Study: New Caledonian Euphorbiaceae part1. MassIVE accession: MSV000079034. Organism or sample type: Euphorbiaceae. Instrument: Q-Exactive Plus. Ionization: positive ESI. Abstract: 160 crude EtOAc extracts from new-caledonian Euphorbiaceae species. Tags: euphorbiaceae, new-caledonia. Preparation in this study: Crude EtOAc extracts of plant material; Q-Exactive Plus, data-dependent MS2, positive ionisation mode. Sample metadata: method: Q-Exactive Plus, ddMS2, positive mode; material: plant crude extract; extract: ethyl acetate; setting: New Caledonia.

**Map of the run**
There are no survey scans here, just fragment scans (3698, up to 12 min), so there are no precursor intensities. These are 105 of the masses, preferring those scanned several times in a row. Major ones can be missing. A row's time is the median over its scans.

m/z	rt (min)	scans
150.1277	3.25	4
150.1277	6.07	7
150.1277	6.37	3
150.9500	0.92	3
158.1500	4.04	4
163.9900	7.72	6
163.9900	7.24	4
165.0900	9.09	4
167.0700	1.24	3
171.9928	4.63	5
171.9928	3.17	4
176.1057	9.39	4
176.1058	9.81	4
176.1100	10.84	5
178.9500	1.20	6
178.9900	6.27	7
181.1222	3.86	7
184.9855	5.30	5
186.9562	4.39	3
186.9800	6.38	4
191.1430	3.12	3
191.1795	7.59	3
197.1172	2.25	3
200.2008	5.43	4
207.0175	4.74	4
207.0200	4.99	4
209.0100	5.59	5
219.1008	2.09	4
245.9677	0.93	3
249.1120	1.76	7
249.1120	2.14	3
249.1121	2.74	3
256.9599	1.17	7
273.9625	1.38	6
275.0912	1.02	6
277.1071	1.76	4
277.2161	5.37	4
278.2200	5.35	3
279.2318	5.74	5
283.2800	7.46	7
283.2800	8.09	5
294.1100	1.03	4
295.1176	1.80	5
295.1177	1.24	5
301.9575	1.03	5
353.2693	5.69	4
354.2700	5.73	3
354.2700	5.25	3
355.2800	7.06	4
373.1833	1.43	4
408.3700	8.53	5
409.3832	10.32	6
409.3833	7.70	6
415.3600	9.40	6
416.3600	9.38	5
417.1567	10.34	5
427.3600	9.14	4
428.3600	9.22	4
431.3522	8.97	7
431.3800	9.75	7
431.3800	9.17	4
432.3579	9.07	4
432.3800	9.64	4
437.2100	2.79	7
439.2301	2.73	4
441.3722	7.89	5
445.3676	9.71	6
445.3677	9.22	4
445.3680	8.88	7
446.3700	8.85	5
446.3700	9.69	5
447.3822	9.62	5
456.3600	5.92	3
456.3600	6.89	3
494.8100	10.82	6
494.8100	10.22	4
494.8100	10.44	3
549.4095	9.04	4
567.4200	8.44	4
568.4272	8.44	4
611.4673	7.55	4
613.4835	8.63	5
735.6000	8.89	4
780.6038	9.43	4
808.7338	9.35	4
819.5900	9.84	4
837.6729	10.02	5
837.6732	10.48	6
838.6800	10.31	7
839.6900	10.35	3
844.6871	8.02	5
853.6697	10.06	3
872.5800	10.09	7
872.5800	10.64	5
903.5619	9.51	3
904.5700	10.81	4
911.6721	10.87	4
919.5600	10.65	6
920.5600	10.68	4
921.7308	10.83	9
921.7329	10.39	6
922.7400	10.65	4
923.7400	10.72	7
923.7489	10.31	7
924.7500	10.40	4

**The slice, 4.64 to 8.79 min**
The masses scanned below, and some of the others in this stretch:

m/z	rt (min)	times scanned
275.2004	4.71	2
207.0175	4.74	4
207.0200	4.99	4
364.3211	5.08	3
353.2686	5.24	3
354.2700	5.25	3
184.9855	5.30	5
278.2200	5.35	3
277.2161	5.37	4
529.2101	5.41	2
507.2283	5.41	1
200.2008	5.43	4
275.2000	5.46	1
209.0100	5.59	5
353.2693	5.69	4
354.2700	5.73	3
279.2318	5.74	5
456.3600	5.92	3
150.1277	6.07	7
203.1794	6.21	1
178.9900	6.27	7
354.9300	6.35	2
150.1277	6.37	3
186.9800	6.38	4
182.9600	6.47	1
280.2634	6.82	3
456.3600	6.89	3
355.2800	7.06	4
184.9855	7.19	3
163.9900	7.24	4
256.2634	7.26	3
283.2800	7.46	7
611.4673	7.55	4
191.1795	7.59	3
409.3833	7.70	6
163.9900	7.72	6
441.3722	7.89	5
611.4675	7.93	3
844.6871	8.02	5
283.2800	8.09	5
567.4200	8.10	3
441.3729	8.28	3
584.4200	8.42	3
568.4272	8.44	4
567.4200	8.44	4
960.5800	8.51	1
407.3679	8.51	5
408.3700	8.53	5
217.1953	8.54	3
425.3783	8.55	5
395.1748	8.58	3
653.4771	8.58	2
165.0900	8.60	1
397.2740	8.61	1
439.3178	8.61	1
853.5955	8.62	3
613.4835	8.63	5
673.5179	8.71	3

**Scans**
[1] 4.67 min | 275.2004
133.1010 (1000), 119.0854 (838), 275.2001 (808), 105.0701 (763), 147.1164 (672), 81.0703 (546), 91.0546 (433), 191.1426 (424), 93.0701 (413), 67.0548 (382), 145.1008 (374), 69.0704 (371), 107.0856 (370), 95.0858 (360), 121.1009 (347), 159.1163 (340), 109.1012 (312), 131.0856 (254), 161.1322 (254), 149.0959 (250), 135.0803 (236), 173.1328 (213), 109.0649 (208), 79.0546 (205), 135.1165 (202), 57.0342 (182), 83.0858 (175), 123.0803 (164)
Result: FA 18:4;O, C18H28O3, [M+H-H2O]+ (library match). Only the carbons, unsaturation and extra oxygens of the chain are known. (fatty acid).
Annotated peaks: 57.0342 = C3H5O+ | 67.0548 = C5H7+ | 69.0704 = C5H9+ | 79.0546 = C6H7+ | 81.0703 = C6H9+ | 83.0858 = C6H11+ | 91.0546 = C7H7+ | 93.0701 = C7H9+ | 95.0858 = C7H11+ | 105.0701 = C8H9+ | 107.0856 = C8H11+ | 109.0649 = C7H9O+ | 109.1012 = C8H13+ | 119.0854 = C9H11+ | 123.0803 = C8H11O+ | 131.0856 = C10H11+ | 133.1010 = C10H13+ | 135.0803 = C9H11O+ | 135.1165 = C10H15+ | 145.1008 = C11H13+ | 147.1164 = C11H15+ | 149.0959 = C10H13O+ | 159.1163 = C12H15+ | 161.1322 = C12H17+ | 173.1328 = C13H17+ | 275.2001 = C18H27O2+ precursor

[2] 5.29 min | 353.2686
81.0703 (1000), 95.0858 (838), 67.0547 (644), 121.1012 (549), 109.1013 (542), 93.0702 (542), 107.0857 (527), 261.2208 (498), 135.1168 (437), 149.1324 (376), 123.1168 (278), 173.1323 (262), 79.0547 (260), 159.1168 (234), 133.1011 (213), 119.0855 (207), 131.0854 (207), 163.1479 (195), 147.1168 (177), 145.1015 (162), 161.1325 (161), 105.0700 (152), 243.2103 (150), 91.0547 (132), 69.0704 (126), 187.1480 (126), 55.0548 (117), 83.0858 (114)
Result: MG 18:3, C21H36O4, [M+H]+ (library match). Compound class: monoacylglycerol.
Annotated peaks: 55.0548 = C4H7+ | 67.0547 = C5H7+ | 69.0704 = C5H9+ | 79.0547 = C6H7+ | 81.0703 = C6H9+ | 83.0858 = C6H11+ | 91.0547 = C7H7+ | 93.0702 = C7H9+ | 95.0858 = C7H11+ | 105.0700 = C8H9+ | 107.0857 = C8H11+ | 109.1013 = C8H13+ | 119.0855 = C9H11+ | 123.1168 = C9H15+ | 131.0854 = C10H11+ | 133.1011 = C10H13+ | 135.1168 = C10H15+ | 145.1015 = C11H13+ | 147.1168 = C11H15+ | 149.1324 = C11H17+ | 159.1168 = C12H15+ | 161.1325 = C12H17+ | 163.1479 = C12H19+ | 173.1323 = C13H17+ | 187.1480 = C14H19+ | 243.2103 = C18H27+ | 261.2208 = C18H29O+ loss of C3H8O3

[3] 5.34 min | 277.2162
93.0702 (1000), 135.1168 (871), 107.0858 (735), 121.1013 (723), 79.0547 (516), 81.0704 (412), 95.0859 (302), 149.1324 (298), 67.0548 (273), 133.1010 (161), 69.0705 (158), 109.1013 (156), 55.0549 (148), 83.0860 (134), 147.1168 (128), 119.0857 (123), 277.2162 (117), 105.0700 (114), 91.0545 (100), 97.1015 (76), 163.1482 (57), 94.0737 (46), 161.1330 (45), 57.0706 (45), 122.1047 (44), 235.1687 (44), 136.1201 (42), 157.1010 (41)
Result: C18H30O3, seen as [M+H-H2O]+: FA 18:3;O. Class: fatty acid.
Annotated peaks: 55.0549 = C4H7+ | 57.0706 = C4H9+ | 67.0548 = C5H7+ | 69.0705 = C5H9+ | 79.0547 = C6H7+ | 81.0704 = C6H9+ | 83.0860 = C6H11+ | 91.0545 = C7H7+ | 93.0702 = C7H9+ | 95.0859 = C7H11+ | 97.1015 = C7H13+ | 105.0700 = C8H9+ | 107.0858 = C8H11+ | 109.1013 = C8H13+ | 119.0857 = C9H11+ | 133.1010 = C10H13+ | 135.1168 = C10H15+ | 147.1168 = C11H15+ | 149.1324 = C11H17+ | 161.1330 = C12H17+ | 163.1482 = C12H19+ | 235.1687 = C15H23O2+ loss of C3H6 | 277.2162 = C18H29O2+ precursor

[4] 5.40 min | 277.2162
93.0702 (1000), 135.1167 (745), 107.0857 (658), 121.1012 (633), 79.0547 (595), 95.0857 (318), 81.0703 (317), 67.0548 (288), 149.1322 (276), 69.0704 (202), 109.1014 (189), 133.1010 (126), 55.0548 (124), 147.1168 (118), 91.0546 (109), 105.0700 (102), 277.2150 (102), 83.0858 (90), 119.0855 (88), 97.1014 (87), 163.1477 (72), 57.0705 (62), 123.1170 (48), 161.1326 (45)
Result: FA 18:3;O, C18H30O3, [M+H-H2O]+ (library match). Compound class: fatty acid.
Annotated peaks: 55.0548 = C4H7+ | 57.0705 = C4H9+ | 67.0548 = C5H7+ | 69.0704 = C5H9+ | 79.0547 = C6H7+ | 81.0703 = C6H9+ | 83.0858 = C6H11+ | 91.0546 = C7H7+ | 93.0702 = C7H9+ | 95.0857 = C7H11+ | 97.1014 = C7H13+ | 105.0700 = C8H9+ | 107.0857 = C8H11+ | 109.1014 = C8H13+ | 119.0855 = C9H11+ | 123.1170 = C9H15+ | 133.1010 = C10H13+ | 135.1167 = C10H15+ | 147.1168 = C11H15+ | 149.1322 = C11H17+ | 161.1326 = C12H17+ | 163.1477 = C12H19+ | 277.2150 = C18H29O2+ precursor

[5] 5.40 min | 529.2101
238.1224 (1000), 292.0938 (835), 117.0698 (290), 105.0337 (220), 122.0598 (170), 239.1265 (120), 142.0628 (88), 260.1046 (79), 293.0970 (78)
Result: Formula C32H30N2O4, ion [M+Na]+. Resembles Asperphenamate (c1cccc(C(=O)NC(COC(=O)C(Cc2ccccc2)NC(=O)c2ccccc2)Cc2ccccc2)c1) but not peak for peak; possibly an isomer. Belongs to Organic acids and derivatives > Carboxylic acids and derivatives.
Annotated peaks: 105.0337 = C7H5O+ | 117.0698 = C9H9+ | 122.0598 = C7H8NO+ | 238.1224 = C16H16NO+ | 260.1046 = C16H15NNaO+ | 292.0938 = C16H15NNaO3+

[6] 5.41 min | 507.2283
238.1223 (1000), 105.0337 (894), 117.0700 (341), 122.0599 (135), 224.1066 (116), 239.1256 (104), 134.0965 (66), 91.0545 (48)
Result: Elutes with scan 5, and the two masses fit one molecule, C32H30N2O4, as [M+Na]+ there and [M+H]+ here. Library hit: Asperphenamate; C32H30N2O4; [M+H]+; C(COC(=O)C(Cc1ccccc1)NC(=O)c1ccccc1)(Cc1ccccc1)NC(=O)c1ccccc1. (Carboxylic acids and derivatives).
Annotated peaks: 105.0337 = C7H5O+ benzoyl | 117.0700 = C9H9+ | 122.0599 = C7H8NO+ | 134.0965 = C9H12N+ | 224.1066 = C15H14NO+ | 238.1223 = C16H16NO+

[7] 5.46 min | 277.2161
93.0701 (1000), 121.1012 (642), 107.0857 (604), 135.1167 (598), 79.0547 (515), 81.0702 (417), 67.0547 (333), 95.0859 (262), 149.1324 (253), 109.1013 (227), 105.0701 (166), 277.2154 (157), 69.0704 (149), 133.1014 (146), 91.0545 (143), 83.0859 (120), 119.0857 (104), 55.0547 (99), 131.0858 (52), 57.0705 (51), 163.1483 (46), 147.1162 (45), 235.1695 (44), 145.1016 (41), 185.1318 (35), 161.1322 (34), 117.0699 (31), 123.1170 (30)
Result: FA 18:3;O, C18H30O3, [M+H-H2O]+ (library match). (fatty acid).
Annotated peaks: 55.0547 = C4H7+ | 57.0705 = C4H9+ | 67.0547 = C5H7+ | 69.0704 = C5H9+ | 79.0547 = C6H7+ | 81.0702 = C6H9+ | 83.0859 = C6H11+ | 91.0545 = C7H7+ | 93.0701 = C7H9+ | 95.0859 = C7H11+ | 105.0701 = C8H9+ | 107.0857 = C8H11+ | 109.1013 = C8H13+ | 117.0699 = C9H9+ | 119.0857 = C9H11+ | 123.1170 = C9H15+ | 131.0858 = C10H11+ | 133.1014 = C10H13+ | 135.1167 = C10H15+ | 145.1016 = C11H13+ | 147.1162 = C11H15+ | 149.1324 = C11H17+ | 161.1322 = C12H17+ | 163.1483 = C12H19+ | 235.1695 = C15H23O2+ loss of C3H6 | 277.2154 = C18H29O2+ precursor

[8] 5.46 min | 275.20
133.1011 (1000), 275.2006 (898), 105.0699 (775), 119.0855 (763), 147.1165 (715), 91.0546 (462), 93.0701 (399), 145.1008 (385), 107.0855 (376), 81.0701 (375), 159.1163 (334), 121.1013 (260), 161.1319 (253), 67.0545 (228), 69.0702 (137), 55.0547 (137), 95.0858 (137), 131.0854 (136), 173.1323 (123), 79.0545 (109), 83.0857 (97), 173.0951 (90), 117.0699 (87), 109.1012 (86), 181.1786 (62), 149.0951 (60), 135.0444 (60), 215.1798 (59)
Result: [M+H-H2O]+ of FA 18:4;O, C18H28O3; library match, given at the level the spectrum supports. Belongs to fatty acid.
Annotated peaks: 55.0547 = C4H7+ | 67.0545 = C5H7+ | 69.0702 = C5H9+ | 79.0545 = C6H7+ | 81.0701 = C6H9+ | 83.0857 = C6H11+ | 91.0546 = C7H7+ | 93.0701 = C7H9+ | 95.0858 = C7H11+ | 105.0699 = C8H9+ | 107.0855 = C8H11+ | 109.1012 = C8H13+ | 117.0699 = C9H9+ | 119.0855 = C9H11+ | 131.0854 = C10H11+ | 133.1011 = C10H13+ | 145.1008 = C11H13+ | 147.1165 = C11H15+ | 159.1163 = C12H15+ | 161.1319 = C12H17+ | 173.1323 = C13H17+ | 275.2006 = C18H27O2+ precursor

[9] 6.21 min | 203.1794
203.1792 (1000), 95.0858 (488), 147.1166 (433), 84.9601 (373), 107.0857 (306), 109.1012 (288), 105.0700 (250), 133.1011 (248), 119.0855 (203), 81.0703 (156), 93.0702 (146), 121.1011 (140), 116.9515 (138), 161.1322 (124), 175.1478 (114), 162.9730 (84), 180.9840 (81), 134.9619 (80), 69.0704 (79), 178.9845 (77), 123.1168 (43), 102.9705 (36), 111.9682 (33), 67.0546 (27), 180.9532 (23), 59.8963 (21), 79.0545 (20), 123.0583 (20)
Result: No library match. No formula scored well. Fragments with one fitting formula: 161.1322 C12H17+, 147.1166 C11H15+, 133.1011 C10H13+, 123.1168 C9H15+, 119.0855 C9H11+, 109.1012 C8H13+, 107.0857 C8H11+, 105.0700 C8H9+, 95.0858 C7H11+, 93.0702 C7H9+, 81.0703 C6H9+, 69.0704 C5H9+, 67.0546 C5H7+.

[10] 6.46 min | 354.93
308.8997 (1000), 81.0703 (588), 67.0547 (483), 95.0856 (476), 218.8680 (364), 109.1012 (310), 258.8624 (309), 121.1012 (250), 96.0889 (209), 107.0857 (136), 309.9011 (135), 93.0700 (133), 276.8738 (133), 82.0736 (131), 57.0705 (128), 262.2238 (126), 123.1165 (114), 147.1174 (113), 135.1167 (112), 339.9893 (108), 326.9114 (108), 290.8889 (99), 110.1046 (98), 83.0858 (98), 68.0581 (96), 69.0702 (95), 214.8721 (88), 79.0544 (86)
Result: Reads as inorganic or metal-containing ion. This scan alone may not settle the call. Confidence 0.78.

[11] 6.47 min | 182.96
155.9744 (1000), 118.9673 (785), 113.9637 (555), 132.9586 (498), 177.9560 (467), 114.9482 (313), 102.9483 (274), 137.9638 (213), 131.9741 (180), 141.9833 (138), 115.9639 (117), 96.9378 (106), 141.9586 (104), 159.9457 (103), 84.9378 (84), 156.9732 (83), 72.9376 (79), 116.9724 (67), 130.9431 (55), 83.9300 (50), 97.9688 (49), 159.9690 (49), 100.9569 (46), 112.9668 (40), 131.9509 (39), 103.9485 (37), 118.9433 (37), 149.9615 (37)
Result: Reads as inorganic or metal-containing ion. Confidence 0.80.

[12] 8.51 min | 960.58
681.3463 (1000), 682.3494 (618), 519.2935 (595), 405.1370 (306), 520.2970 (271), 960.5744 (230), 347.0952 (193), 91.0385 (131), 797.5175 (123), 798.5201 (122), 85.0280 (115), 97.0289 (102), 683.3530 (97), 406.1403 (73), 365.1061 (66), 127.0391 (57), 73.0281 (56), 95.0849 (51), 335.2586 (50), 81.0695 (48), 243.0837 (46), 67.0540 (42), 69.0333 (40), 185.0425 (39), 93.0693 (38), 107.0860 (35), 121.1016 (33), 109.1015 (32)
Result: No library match. No formula scored well. Fragments with one fitting formula: 127.0391 C6H7O3+, 97.0289 C5H5O2+, 85.0280 C4H5O2+, 73.0281 C3H5O2+.

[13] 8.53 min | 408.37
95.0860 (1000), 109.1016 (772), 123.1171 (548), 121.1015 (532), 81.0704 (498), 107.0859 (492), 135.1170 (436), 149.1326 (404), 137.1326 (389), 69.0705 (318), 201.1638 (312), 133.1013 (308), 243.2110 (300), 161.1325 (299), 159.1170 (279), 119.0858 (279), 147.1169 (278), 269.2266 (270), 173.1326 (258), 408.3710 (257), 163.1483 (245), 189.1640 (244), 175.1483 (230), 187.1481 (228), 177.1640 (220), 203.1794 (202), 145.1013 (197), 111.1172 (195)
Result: Ion formula probably C30H47+. What was isolated is the M+1 isotope of that ion. Confidence 0.87.

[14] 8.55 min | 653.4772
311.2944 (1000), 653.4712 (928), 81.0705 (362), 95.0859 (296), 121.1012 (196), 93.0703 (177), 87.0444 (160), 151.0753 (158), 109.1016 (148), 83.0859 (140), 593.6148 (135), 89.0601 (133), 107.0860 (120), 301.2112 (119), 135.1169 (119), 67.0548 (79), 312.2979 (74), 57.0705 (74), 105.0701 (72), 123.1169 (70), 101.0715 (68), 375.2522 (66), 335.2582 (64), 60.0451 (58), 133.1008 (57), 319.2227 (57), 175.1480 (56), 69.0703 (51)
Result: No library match. No formula scored well. Fragments with one fitting formula: 135.1169 C10H15+, 133.1008 C10H13+, 123.1169 C9H15+, 109.1016 C8H13+, 107.0860 C8H11+, 105.0701 C8H9+, 95.0859 C7H11+, 93.0703 C7H9+, 89.0601 C4H9O2+, 87.0444 C4H7O2+, 83.0859 C6H11+, 69.0703 C5H9+.

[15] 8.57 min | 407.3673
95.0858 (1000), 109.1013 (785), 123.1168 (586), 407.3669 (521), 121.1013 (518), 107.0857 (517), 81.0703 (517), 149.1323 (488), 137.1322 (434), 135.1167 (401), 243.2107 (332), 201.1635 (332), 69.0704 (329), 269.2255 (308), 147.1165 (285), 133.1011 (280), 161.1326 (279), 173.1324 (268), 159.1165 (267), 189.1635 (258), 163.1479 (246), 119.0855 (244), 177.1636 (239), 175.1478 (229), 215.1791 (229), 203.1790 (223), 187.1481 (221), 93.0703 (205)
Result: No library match. No formula scored well. Fragments with one fitting formula: 173.1324 C13H17+, 163.1479 C12H19+, 161.1326 C12H17+, 159.1165 C12H15+, 149.1323 C11H17+, 147.1165 C11H15+, 137.1322 C10H17+, 135.1167 C10H15+, 133.1011 C10H13+, 123.1168 C9H15+, 119.0855 C9H11+, 109.1013 C8H13+, 107.0857 C8H11+, 95.0858 C7H11+, 93.0703 C7H9+, 81.0703 C6H9+.

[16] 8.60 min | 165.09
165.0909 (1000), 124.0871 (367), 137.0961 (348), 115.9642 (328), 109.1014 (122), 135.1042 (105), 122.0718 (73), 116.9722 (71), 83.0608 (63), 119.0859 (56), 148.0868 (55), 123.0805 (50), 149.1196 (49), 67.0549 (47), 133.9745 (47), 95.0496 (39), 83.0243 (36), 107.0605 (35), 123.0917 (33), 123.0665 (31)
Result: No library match. No formula scored well. Fragments with one fitting formula: 148.0868 C8H10N3+, 137.0961 C9H13O+, 124.0871 C6H10N3+, 123.0917 C7H11N2+, 123.0805 C8H11O+, 123.0665 C5H7N4+, 119.0859 C9H11+, 109.1014 C8H13+, 107.0605 C6H7N2+, 95.0496 C6H7O+.

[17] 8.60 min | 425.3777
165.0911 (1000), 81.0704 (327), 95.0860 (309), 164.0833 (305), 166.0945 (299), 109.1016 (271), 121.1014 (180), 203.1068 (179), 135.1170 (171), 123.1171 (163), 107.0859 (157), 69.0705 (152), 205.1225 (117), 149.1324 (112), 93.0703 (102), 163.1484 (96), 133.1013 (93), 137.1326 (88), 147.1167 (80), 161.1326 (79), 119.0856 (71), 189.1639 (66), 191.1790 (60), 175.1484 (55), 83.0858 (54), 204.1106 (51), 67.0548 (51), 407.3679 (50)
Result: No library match. No formula scored well. Fragments with one fitting formula: 165.0911 C10H13O2+, 163.1484 C12H19+, 161.1326 C12H17+, 149.1324 C11H17+, 147.1167 C11H15+, 137.1326 C10H17+, 135.1170 C10H15+, 133.1013 C10H13+, 123.1171 C9H15+, 119.0856 C9H11+, 109.1016 C8H13+, 107.0859 C8H11+, 95.0860 C7H11+, 93.0703 C7H9+, 83.0858 C6H11+.

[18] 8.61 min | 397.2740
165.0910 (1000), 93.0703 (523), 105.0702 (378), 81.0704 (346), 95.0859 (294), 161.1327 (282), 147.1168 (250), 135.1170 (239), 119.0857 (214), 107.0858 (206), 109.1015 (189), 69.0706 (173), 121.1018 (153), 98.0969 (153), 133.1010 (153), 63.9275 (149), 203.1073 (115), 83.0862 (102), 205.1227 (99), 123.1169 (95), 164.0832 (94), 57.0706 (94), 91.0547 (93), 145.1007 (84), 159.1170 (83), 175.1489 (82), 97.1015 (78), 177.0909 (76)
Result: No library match. No formula scored well. Fragments with one fitting formula: 165.0910 C10H13O2+, 161.1327 C12H17+, 159.1170 C12H15+, 147.1168 C11H15+, 135.1170 C10H15+, 133.1010 C10H13+, 123.1169 C9H15+, 119.0857 C9H11+, 109.1015 C8H13+, 107.0858 C8H11+, 105.0702 C8H9+, 98.0969 C6H12N+, 97.1015 C7H13+, 95.0859 C7H11+, 93.0703 C7H9+, 91.0547 C7H7+.

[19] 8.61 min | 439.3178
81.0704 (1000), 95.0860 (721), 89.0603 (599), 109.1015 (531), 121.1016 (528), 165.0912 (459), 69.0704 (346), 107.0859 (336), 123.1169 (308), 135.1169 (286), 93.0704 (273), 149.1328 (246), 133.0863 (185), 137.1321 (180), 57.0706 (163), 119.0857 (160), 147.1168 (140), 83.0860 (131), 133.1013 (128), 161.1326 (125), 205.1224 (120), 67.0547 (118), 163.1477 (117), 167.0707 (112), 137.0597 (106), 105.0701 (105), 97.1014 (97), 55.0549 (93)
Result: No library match. No formula scored well. Fragments with one fitting formula: 167.0707 C9H11O3+, 165.0912 C10H13O2+, 163.1477 C12H19+, 161.1326 C12H17+, 149.1328 C11H17+, 147.1168 C11H15+, 137.1321 C10H17+, 137.0597 C8H9O2+, 135.1169 C10H15+, 133.1013 C10H13+, 133.0863 C6H13O3+, 123.1169 C9H15+, 119.0857 C9H11+, 109.1015 C8H13+, 107.0859 C8H11+, 105.0701 C8H9+, 97.1014 C7H13+, 95.0860 C7H11+, 83.0860 C6H11+. Often a marker: 133.0863 (polyethylene glycol unit); isomers are possible.

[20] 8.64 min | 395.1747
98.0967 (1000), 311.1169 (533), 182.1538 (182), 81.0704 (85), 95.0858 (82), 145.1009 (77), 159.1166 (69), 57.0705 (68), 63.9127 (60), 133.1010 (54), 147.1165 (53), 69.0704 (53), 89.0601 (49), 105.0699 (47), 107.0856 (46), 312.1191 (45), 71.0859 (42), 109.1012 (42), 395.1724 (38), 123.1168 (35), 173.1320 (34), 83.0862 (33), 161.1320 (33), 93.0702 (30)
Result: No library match. No formula scored well. Fragments with one fitting formula: 159.1166 C12H15+, 147.1165 C11H15+, 145.1009 C11H13+, 133.1010 C10H13+, 98.0967 C6H12N+, 95.0858 C7H11+, 81.0704 C6H9+.

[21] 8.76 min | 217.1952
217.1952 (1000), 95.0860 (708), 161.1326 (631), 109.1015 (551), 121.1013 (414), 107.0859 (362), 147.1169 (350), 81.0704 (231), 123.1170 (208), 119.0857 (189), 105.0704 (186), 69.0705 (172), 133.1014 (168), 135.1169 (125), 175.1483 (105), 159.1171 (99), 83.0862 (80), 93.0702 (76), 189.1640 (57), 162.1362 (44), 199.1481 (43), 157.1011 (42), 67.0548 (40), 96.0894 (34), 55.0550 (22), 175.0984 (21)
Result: Possibly a dimer of the ion at 109.1015. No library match. No formula scored well. Fragments with one fitting formula: 161.1326 C12H17+, 159.1171 C12H15+, 147.1169 C11H15+, 135.1169 C10H15+, 133.1014 C10H13+, 123.1170 C9H15+, 119.0857 C9H11+, 109.1015 C8H13+, 107.0859 C8H11+, 105.0704 C8H9+, 95.0860 C7H11+, 93.0702 C7H9+.

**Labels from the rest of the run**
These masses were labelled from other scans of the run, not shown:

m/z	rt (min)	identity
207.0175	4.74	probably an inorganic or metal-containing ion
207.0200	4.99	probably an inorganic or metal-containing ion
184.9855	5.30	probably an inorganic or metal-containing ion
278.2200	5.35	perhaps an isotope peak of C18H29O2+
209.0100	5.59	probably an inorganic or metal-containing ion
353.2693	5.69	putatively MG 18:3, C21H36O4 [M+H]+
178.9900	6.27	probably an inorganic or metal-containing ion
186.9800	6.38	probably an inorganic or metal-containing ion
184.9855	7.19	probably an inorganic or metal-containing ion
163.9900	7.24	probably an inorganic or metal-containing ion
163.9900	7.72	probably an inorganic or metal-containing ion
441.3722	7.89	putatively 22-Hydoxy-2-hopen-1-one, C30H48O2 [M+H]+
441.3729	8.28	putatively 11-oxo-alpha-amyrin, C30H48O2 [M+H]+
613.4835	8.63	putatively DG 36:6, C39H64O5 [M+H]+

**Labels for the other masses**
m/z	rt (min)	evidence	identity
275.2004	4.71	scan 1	putatively FA 18:4;O, C18H28O3 [M+H-H2O]+
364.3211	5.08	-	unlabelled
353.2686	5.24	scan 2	putatively MG 18:3, C21H36O4 [M+H]+
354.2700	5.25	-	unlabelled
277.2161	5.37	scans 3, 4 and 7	putatively FA 18:3;O, C18H30O3 [M+H-H2O]+
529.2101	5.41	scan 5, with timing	probably [M+Na]+ of the molecule that gives 507.2283 (putatively Asperphenamate)
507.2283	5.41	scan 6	putatively Asperphenamate, C32H30N2O4 [M+H]+
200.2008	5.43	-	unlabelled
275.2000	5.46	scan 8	putatively FA 18:4;O, C18H28O3 [M+H-H2O]+
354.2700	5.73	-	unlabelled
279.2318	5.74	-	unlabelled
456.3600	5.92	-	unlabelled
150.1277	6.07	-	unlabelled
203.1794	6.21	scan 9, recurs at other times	unlabelled (perhaps background, or a peak's tail)
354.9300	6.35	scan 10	probably an inorganic or metal-containing ion
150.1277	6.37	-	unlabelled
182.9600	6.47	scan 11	probably an inorganic or metal-containing ion
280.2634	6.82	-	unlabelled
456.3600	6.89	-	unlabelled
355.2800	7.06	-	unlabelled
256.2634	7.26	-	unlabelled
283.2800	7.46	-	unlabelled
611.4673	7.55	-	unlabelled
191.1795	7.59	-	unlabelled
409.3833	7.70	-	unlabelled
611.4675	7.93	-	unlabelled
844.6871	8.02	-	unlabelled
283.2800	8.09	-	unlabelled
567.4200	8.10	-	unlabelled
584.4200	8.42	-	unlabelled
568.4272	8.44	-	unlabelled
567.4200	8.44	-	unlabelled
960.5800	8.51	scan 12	unlabelled
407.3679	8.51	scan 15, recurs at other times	unlabelled (perhaps background, or a peak's tail)
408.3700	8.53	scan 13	perhaps an isotope peak of C30H47+
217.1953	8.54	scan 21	unlabelled
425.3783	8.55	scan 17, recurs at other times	unlabelled (perhaps background, or a peak's tail)
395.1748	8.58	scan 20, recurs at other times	unlabelled (perhaps background, or a peak's tail)
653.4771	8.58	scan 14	unlabelled
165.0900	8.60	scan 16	unlabelled
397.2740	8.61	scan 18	unlabelled
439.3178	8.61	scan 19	unlabelled
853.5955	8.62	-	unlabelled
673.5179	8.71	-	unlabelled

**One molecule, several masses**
- At 5.41 min, 2 masses probably come from one molecule, putatively Asperphenamate (C32H30N2O4): 507.2283 [M+H]+ and 529.2101 [M+Na]+.